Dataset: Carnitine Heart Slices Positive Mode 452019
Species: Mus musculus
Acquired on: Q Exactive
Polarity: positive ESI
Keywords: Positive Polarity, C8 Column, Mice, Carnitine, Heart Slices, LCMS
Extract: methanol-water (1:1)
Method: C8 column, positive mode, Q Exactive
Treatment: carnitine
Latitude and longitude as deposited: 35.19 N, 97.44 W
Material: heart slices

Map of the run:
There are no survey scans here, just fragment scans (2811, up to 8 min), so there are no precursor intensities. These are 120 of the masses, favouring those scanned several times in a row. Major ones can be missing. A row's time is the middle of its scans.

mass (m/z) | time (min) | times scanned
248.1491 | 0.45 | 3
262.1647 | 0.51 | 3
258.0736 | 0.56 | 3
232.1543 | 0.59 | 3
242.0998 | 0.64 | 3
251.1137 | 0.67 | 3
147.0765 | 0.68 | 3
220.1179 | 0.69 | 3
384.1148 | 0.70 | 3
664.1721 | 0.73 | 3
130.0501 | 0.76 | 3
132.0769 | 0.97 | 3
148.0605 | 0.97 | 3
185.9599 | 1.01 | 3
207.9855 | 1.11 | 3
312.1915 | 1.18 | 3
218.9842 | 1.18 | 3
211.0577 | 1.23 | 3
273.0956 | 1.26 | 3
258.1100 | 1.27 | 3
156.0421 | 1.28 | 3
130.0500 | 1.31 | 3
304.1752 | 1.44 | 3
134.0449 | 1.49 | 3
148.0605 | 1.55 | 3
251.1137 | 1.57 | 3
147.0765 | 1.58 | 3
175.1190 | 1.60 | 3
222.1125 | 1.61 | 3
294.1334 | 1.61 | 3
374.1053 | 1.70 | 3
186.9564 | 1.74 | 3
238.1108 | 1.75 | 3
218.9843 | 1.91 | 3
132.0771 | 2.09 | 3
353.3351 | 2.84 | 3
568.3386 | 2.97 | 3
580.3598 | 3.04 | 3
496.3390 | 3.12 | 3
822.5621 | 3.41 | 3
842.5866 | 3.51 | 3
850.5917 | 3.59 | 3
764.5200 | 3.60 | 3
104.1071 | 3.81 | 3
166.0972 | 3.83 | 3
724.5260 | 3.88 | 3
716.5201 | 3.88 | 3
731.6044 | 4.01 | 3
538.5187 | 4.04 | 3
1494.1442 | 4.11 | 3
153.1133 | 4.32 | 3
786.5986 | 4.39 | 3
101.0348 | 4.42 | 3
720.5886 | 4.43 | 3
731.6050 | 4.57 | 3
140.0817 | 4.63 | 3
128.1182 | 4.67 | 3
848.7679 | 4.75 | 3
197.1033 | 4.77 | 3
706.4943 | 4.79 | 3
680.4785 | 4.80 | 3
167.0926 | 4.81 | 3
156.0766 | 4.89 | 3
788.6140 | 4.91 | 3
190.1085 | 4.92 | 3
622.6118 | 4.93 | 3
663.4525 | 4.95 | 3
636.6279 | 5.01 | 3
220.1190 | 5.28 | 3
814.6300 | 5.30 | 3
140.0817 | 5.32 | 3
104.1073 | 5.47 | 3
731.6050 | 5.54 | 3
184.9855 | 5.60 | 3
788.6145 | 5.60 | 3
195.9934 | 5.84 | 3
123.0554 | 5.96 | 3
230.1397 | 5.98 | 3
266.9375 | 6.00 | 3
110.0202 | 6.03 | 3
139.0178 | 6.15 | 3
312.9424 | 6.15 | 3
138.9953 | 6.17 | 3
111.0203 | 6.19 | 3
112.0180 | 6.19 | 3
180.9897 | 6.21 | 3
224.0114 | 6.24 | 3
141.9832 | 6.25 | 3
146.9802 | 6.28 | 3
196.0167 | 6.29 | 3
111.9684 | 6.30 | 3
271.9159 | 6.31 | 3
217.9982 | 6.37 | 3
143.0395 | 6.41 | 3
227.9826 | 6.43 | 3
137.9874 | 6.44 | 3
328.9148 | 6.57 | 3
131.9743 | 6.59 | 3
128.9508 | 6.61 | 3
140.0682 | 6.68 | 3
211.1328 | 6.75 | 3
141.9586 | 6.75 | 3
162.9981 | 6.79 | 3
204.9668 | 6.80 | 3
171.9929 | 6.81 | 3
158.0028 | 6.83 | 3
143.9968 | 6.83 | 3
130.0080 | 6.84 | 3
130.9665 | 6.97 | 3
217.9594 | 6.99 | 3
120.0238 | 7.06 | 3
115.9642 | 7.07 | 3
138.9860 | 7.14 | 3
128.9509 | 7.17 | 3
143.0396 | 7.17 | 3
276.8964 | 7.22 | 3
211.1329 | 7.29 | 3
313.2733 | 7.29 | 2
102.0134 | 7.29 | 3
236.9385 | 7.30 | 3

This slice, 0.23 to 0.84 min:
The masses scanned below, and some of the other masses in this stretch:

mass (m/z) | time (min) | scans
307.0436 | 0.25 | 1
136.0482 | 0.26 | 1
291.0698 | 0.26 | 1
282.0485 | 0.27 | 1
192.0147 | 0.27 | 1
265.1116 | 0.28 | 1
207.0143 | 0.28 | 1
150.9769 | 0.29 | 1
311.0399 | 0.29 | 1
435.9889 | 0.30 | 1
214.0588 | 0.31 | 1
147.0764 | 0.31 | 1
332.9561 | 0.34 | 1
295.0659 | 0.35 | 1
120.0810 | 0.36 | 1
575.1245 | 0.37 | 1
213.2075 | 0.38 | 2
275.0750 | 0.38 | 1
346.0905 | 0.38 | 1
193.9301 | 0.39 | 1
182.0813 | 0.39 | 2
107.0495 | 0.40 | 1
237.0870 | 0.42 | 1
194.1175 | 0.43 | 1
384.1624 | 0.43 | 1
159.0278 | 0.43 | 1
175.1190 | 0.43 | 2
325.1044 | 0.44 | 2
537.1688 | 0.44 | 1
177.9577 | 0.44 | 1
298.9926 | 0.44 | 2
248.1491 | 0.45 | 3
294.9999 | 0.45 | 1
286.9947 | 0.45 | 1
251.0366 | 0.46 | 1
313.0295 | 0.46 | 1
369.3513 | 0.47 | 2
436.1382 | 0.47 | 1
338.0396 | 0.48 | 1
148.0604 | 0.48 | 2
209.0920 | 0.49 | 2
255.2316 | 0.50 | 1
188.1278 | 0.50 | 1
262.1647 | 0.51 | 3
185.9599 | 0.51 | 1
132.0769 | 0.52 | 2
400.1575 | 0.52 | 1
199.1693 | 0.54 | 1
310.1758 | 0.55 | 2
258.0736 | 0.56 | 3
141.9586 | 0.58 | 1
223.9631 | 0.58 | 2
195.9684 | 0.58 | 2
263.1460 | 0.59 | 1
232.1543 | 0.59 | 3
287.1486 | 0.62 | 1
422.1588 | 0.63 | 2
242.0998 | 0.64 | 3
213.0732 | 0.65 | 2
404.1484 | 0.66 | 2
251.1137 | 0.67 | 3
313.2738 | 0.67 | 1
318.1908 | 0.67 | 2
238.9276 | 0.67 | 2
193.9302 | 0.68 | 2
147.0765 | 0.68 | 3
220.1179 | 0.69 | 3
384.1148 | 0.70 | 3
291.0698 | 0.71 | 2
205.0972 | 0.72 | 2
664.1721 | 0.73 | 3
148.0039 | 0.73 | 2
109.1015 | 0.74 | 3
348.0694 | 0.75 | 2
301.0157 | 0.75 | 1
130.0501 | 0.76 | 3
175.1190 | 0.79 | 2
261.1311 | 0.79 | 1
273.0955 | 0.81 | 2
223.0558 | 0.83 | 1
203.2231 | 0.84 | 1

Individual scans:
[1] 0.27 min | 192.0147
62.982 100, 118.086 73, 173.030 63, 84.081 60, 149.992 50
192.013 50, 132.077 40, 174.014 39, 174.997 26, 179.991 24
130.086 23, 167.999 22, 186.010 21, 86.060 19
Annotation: No confident formula. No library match.

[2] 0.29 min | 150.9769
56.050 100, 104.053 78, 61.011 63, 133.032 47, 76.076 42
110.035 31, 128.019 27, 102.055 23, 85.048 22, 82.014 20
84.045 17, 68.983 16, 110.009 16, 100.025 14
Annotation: No confident formula. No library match.

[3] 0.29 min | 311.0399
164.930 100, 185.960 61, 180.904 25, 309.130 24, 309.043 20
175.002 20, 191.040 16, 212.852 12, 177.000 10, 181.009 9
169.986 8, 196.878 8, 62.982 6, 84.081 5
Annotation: By mass alone: 84.081 C5H10N+. No confident formula. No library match.

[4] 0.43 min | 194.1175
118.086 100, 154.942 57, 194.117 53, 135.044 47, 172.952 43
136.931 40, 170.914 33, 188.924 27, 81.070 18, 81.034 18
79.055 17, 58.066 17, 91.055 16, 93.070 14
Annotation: The ion is C11H16NO2+. This scan alone may not settle the call. (p = 0.97).
Assigned peaks: 58.066 C3H8N+; 79.055 C6H7+; 81.034 C5H5O+; 81.070 C6H9+; 91.055 C7H7+; 93.070 C7H9+; 118.086 C5H12NO2+ (loss of C6H4); 135.044 C8H7O2+ (loss of C3H9N); 194.117 C11H16NO2+ precursor

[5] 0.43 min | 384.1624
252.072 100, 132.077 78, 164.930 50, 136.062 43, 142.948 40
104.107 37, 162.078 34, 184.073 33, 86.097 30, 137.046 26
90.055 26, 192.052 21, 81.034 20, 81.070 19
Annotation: By mass alone: 104.107 C5H14NO+, 90.055 C3H8NO2+, 86.097 C5H12N+, 81.070 C6H9+, 81.034 C5H5O+. Often a marker: 104.107 (choline); isomers are possible. No confident formula. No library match.

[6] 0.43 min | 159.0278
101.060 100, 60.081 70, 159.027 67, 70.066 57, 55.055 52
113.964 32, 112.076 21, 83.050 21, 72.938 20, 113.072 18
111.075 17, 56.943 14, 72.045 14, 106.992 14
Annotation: By mass alone: 83.050 C5H7O+, 55.055 C4H7+. No confident formula. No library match.

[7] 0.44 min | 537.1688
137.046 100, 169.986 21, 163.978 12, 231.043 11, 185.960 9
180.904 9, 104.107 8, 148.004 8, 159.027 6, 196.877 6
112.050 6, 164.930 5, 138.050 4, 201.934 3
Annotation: [2M+H]+ of C10H12N4O5, probably Inosine, O=c1nc[nH]c2c1ncn2C1OC(CO)C(O)C1O. Another ion of the same compound would help confirm this. (p = 0.71).
Assigned peaks: 104.107 C5H14NO+; 112.050 C4H6N3O+

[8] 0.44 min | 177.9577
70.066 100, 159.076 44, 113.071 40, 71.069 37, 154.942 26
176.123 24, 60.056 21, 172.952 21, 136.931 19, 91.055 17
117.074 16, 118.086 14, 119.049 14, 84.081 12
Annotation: Reads as inorganic or metal-containing ion. This scan alone may not settle the call. (p = 0.78)

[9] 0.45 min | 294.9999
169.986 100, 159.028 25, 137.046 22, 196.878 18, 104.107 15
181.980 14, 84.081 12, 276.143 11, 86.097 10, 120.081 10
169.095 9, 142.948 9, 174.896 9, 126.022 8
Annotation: By mass alone: 86.097 C5H12N+, 84.081 C5H10N+. No confident formula. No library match.

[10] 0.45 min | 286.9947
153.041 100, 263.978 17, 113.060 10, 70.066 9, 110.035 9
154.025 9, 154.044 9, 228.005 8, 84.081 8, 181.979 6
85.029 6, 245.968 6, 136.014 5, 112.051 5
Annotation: By mass alone: 85.029 C4H5O2+, 84.081 C5H10N+, 70.066 C4H8N+. No confident formula. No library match.

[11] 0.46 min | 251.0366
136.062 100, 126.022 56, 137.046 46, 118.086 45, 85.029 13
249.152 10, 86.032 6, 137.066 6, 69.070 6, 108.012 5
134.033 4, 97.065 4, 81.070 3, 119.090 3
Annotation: Ion formula probably C4H15N2O6S2+. The call may need more than this one scan. (p = 0.54).
Assigned peaks: 85.029 C4H5O2+; 108.012 C2H6NO2S+; 126.022 C2H8NO3S+; 136.062 C4H10NO4+; 137.046 C4H9O5+

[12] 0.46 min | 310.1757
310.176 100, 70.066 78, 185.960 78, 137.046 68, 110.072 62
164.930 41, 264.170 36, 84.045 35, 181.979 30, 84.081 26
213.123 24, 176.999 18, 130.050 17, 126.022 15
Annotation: Tentatively Pro-Pro-Pro, O=C(O)C1CCCN1C(=O)C1CCCN1C(=O)C1CCCN1 or a related isomer (C15H23N3O4, [M+H]+). (p = 0.56).
Assigned peaks: 70.066 C4H8N+; 84.045 C4H6NO+; 84.081 C5H10N+; 110.072 C5H8N3+; 130.050 C5H8NO3+; 213.123 C10H17N2O3+ (loss of C5H7NO); 264.170 C14H22N3O2+ (loss of CH2O2); 310.176 C15H24N3O4+ precursor

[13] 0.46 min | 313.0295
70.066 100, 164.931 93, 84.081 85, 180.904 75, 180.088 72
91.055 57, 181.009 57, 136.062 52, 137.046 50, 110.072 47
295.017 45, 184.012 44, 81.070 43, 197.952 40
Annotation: By mass alone: 110.072 C5H8N3+, 91.055 C7H7+, 84.081 C5H10N+, 81.070 C6H9+, 70.066 C4H8N+. Often a marker: 110.072 (histidine immonium), 91.055 (benzyl or tropylium), 84.081 (lysine or pipecolate immonium); isomers are possible. No confident formula. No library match.

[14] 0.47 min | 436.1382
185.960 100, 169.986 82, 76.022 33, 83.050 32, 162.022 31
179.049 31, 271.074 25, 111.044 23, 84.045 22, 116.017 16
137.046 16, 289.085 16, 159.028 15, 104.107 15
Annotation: C16H26N3O9S+; most likely C16H25N3O9S as [M+H]+. No structure assigned. (p = 0.89). Likely class: Carboxylic acids and derivatives.
Assigned peaks: 76.022 C2H6NS+; 83.050 C5H7O+; 84.045 C4H6NO+; 104.107 C5H14NO+; 111.044 C6H7O2+; 116.017 C4H6NOS+; 162.022 C5H8NO3S+; 179.049 C5H11N2O3S+; 289.085 C11H17N2O5S+

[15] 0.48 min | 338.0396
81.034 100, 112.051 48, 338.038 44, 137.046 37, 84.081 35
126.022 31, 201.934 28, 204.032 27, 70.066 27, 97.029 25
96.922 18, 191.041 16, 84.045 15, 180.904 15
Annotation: By mass alone: 112.051 C4H6N3O+, 97.029 C5H5O2+, 84.081 C5H10N+, 84.045 C4H6NO+, 81.034 C5H5O+, 70.066 C4H8N+. Often a marker: 84.081 (lysine or pipecolate immonium), 84.045 (glutamate or glutamine fragment), 70.066 (proline immonium); isomers are possible. No confident formula. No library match.

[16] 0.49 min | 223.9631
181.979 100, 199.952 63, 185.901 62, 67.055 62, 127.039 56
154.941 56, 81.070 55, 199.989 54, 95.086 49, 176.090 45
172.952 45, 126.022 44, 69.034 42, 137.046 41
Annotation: No confident formula. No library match.

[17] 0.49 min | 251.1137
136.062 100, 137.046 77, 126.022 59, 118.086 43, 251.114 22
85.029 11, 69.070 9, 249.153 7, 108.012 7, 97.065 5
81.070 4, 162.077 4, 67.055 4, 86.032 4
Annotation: Ion formula probably C11H15N4O3+. (p = 0.50).
Candidates for C11H14N4O3 [M+H]+, with the chance of each: Aristeromycin M, CC1CC(n2cnc3c(=O)[nH]cnc32)C(O)C1O 0.10; O=c1[nH]cnc2c1ncn2C1CC(CO)C1CO 0.03; not listed 0.87
Assigned peaks: 69.070 C5H9+; 81.070 C6H9+; 85.029 C4H5O2+; 97.065 C6H9O+; 118.086 C5H12NO2+; 137.046 C5H5N4O+; 251.114 C11H15N4O3+ precursor

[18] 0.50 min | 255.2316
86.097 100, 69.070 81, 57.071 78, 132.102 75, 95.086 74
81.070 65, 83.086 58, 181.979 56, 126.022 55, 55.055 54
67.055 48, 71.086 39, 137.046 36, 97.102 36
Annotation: By mass alone: 97.102 C7H13+, 95.086 C7H11+, 83.086 C6H11+, 81.070 C6H9+, 71.086 C5H11+, 69.070 C5H9+, 67.055 C5H7+, 57.071 C4H9+, 55.055 C4H7+. No confident formula. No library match.

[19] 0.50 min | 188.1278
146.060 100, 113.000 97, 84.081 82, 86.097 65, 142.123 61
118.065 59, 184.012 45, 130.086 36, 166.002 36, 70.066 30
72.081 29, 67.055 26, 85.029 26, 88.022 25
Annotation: Ion formula probably C9H18NO3+. (p = 0.79).
Assigned peaks: 67.055 C5H7+; 70.066 C4H8N+; 72.081 C4H10N+; 84.081 C5H10N+; 85.029 C4H5O2+; 86.097 C5H12N+; 118.065 C8H8N+; 130.086 C6H12NO2+ (loss of C3H6O); 142.123 C8H16NO+ (loss of CH2O2)

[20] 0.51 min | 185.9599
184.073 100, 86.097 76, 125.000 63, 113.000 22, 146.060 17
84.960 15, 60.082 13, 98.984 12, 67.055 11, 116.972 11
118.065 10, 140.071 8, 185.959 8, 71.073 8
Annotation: No confident formula. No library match.

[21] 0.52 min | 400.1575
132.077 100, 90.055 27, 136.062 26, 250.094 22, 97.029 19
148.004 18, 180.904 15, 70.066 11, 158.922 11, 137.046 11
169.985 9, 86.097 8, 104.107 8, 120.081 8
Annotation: By mass alone: 120.081 C8H10N+, 104.107 C5H14NO+, 97.029 C5H5O2+, 90.055 C3H8NO2+, 86.097 C5H12N+, 70.066 C4H8N+. No confident formula. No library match.

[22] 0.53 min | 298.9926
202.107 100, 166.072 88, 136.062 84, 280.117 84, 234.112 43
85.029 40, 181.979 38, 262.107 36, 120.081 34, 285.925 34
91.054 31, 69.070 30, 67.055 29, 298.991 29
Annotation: By mass alone: 91.054 C7H7+, 85.029 C4H5O2+, 69.070 C5H9+, 67.055 C5H7+. Often a marker: 91.054 (benzyl or tropylium); isomers are possible. No confident formula. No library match.

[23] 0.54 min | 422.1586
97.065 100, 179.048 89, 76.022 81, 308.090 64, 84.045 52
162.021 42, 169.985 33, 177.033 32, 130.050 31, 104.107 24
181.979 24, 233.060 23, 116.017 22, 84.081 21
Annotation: C16H28N3O8S+; most likely C16H27N3O8S as [M+H]+. No structure assigned. (p = 0.84). Likely class: Carboxylic acids and derivatives.
Candidates for C16H27N3O8S [M+H]+, with the chance of each: CCC(O)C(CC=O)SCC(NC(=O)CCC(N)C(=O)O)C(=O)NCC(=O)O (in silico) 0.13; not listed 0.87
Assigned peaks: 76.022 C2H6NS+; 84.045 C4H6NO+; 84.081 C5H10N+; 97.065 C6H9O+; 104.107 C5H14NO+; 116.017 C4H6NOS+; 130.050 C5H8NO3+; 179.048 C5H11N2O3S+; 233.060 C8H13N2O4S+

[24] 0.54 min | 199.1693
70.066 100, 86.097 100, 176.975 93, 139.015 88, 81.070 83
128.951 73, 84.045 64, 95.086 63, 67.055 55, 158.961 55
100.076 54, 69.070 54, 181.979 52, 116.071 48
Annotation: By mass alone: 95.086 C7H11+, 81.070 C6H9+, 69.070 C5H9+, 67.055 C5H7+. No confident formula. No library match.

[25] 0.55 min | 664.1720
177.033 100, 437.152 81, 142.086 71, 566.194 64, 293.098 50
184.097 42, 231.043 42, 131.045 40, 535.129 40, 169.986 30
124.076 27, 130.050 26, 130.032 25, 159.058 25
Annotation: By mass alone: 130.050 C5H8NO3+. No confident formula. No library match.

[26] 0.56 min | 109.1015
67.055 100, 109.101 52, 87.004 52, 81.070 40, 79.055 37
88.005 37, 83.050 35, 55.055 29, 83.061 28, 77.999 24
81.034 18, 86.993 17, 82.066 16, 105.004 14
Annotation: Ion formula probably C8H13+.

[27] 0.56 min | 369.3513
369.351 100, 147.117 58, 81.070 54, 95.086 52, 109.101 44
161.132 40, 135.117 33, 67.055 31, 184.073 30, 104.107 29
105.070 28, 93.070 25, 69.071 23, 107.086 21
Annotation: By mass alone: 161.132 C12H17+, 147.117 C11H15+, 135.117 C10H15+, 109.101 C8H13+, 107.086 C8H11+, 105.070 C8H9+, 104.107 C5H14NO+, 95.086 C7H11+, 93.070 C7H9+, 81.070 C6H9+, 69.071 C5H9+, 67.055 C5H7+. Often a marker: 104.107 (choline); isomers are possible. No confident formula. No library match.

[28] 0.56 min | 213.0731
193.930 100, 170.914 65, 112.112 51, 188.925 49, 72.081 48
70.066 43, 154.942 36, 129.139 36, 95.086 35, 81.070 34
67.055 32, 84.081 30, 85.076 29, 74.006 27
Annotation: By mass alone: 81.070 C6H9+, 67.055 C5H7+. No confident formula. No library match.

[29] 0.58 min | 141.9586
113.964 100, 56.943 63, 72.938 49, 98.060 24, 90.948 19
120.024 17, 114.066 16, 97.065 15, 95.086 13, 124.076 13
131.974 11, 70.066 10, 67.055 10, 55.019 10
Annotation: Probably not a sample metabolite as such: iron adduct ion, FeC3H4NO2+. (p = 0.97)

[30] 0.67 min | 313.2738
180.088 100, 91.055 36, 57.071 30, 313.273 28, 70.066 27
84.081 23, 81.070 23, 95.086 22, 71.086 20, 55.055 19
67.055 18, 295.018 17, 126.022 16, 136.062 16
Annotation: By mass alone: 95.086 C7H11+, 91.055 C7H7+, 84.081 C5H10N+, 81.070 C6H9+, 71.086 C5H11+, 70.066 C4H8N+, 67.055 C5H7+, 57.071 C4H9+, 55.055 C4H7+. Often a marker: 91.055 (benzyl or tropylium), 84.081 (lysine or pipecolate immonium), 70.066 (proline immonium); isomers are possible. No confident formula. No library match.

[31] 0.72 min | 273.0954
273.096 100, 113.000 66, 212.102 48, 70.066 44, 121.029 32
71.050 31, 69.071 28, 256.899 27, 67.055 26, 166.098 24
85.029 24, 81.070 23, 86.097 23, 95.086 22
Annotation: By mass alone: 166.098 C8H12N3O+, 95.086 C7H11+, 86.097 C5H12N+, 85.029 C4H5O2+, 81.070 C6H9+, 71.050 C4H7O+, 70.066 C4H8N+, 69.071 C5H9+, 67.055 C5H7+. Often a marker: 86.097 (leucine or isoleucine immonium), 70.066 (proline immonium); isomers are possible. No confident formula. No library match.

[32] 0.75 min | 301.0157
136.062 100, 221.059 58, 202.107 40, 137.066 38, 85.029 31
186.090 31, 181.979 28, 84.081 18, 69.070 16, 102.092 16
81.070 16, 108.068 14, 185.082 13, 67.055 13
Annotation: By mass alone: 85.029 C4H5O2+, 84.081 C5H10N+, 81.070 C6H9+, 69.070 C5H9+, 67.055 C5H7+. Often a marker: 84.081 (lysine or pipecolate immonium); isomers are possible. No confident formula. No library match.

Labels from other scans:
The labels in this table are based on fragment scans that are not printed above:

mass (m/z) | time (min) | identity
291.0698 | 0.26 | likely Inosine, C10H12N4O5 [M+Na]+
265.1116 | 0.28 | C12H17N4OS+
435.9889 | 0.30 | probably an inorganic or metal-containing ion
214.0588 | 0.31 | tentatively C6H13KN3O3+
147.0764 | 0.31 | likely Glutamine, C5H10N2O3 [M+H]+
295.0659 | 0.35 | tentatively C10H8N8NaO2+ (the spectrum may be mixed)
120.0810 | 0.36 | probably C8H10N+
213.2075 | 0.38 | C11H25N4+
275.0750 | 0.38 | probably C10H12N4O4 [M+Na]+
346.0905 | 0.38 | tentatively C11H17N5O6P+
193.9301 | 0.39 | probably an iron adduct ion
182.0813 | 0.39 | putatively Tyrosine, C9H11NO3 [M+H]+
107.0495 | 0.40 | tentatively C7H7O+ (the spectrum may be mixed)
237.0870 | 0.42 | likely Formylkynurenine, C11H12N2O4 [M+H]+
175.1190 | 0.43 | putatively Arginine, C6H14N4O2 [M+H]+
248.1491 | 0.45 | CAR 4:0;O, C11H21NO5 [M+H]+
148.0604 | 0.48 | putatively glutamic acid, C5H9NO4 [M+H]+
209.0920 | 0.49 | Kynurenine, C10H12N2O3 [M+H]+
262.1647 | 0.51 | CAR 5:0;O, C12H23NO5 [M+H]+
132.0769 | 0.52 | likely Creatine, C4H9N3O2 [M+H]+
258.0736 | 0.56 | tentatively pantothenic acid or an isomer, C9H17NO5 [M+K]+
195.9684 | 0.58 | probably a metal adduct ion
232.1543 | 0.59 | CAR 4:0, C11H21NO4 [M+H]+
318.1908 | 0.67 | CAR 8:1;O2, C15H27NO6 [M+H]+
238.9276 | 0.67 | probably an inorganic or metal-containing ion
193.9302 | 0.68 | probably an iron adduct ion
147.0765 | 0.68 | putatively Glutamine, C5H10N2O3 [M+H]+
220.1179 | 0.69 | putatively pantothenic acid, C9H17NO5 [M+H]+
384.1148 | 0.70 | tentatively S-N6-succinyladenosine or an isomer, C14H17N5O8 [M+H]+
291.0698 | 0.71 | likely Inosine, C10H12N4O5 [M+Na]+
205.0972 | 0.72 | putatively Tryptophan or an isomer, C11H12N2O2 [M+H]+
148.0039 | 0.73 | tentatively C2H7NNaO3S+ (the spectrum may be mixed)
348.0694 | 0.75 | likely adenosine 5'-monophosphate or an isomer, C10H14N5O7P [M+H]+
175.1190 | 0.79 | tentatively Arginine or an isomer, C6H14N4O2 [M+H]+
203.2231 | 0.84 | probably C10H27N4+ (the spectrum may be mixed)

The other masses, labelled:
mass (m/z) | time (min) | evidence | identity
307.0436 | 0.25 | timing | probably [M+K]+ of the molecule that gives 291.0698 (likely Inosine)
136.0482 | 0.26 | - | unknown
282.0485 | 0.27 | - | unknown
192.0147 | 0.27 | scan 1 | unknown
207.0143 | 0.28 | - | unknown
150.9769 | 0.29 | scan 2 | unknown
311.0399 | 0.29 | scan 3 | unknown
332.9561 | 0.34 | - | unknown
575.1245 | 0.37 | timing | probably [2M+K]+ of the molecule that gives 537.1688 (likely Inosine)
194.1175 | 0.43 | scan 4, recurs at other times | probably C11H16NO2+ (perhaps background, or a peak's tail)
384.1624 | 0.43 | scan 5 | unknown
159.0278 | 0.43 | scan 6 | unknown
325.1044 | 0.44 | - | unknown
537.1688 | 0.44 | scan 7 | likely Inosine, C10H12N4O5 [2M+H]+
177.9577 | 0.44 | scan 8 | probably an inorganic or metal-containing ion
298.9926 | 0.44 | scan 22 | unknown
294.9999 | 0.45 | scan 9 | unknown
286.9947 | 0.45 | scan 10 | unknown
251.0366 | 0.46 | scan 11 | tentatively C4H15N2O6S2+
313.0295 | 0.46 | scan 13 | unknown
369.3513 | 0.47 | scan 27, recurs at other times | unknown (perhaps background, or a peak's tail)
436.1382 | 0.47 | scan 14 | probably C16H25N3O9S [M+H]+
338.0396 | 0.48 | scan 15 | unknown
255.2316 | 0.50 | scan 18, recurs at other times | unknown (perhaps background, or a peak's tail)
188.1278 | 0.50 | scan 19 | tentatively C9H18NO3+
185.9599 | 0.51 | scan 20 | unknown
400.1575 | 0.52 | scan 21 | unknown
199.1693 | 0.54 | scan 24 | unknown
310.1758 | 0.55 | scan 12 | tentatively Pro-Pro-Pro or an isomer, C15H23N3O4 [M+H]+
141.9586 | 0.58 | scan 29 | probably an iron adduct ion
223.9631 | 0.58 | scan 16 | unknown
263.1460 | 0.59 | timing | probably [2M+H]+ of the molecule that gives 132.0769 (likely Creatine)
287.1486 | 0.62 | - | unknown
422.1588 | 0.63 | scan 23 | probably C16H27N3O8S [M+H]+
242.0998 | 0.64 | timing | probably [M+Na]+ of the molecule that gives 220.1179 (putatively pantothenic acid)
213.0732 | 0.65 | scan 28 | unknown
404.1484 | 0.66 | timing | probably [M+H-H2O]+ of the molecule that gives 422.1588 (C16H27N3O8S)
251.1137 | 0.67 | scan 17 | tentatively C11H15N4O3+
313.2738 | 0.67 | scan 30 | unknown
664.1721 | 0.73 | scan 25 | unknown
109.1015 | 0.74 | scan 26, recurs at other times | tentatively C8H13+ (perhaps background, or a peak's tail)
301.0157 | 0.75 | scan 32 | unknown
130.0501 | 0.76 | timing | probably [M+H-NH3]+ of the molecule that gives 147.0765 (putatively Glutamine)
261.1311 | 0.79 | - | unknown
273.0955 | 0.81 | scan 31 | unknown
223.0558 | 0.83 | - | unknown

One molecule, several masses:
- At 0.26 min, 2 masses probably come from one molecule, likely Inosine (C10H12N4O5): 291.0698 [M+Na]+ and 307.0436 [M+K]+.
- At 0.44 min, 2 masses probably come from one molecule, likely Inosine (C10H12N4O5): 537.1688 [2M+H]+ and 575.1245 [2M+K]+.
- At 0.52 min, 2 masses probably come from one molecule, likely Creatine (C4H9N3O2): 132.0769 [M+H]+ and 263.1460 [2M+H]+.
- At 0.63 min, 2 masses probably come from one molecule, C16H27N3O8S: 422.1588 [M+H]+ and 404.1484 [M+H-H2O]+.
- At 0.68 min, 2 masses probably come from one molecule, putatively Glutamine (C5H10N2O3): 147.0765 [M+H]+ and 130.0501 [M+H-NH3]+.
- At 0.69 min, 2 masses probably come from one molecule, putatively pantothenic acid (C9H17NO5): 220.1179 [M+H]+ and 242.0998 [M+Na]+.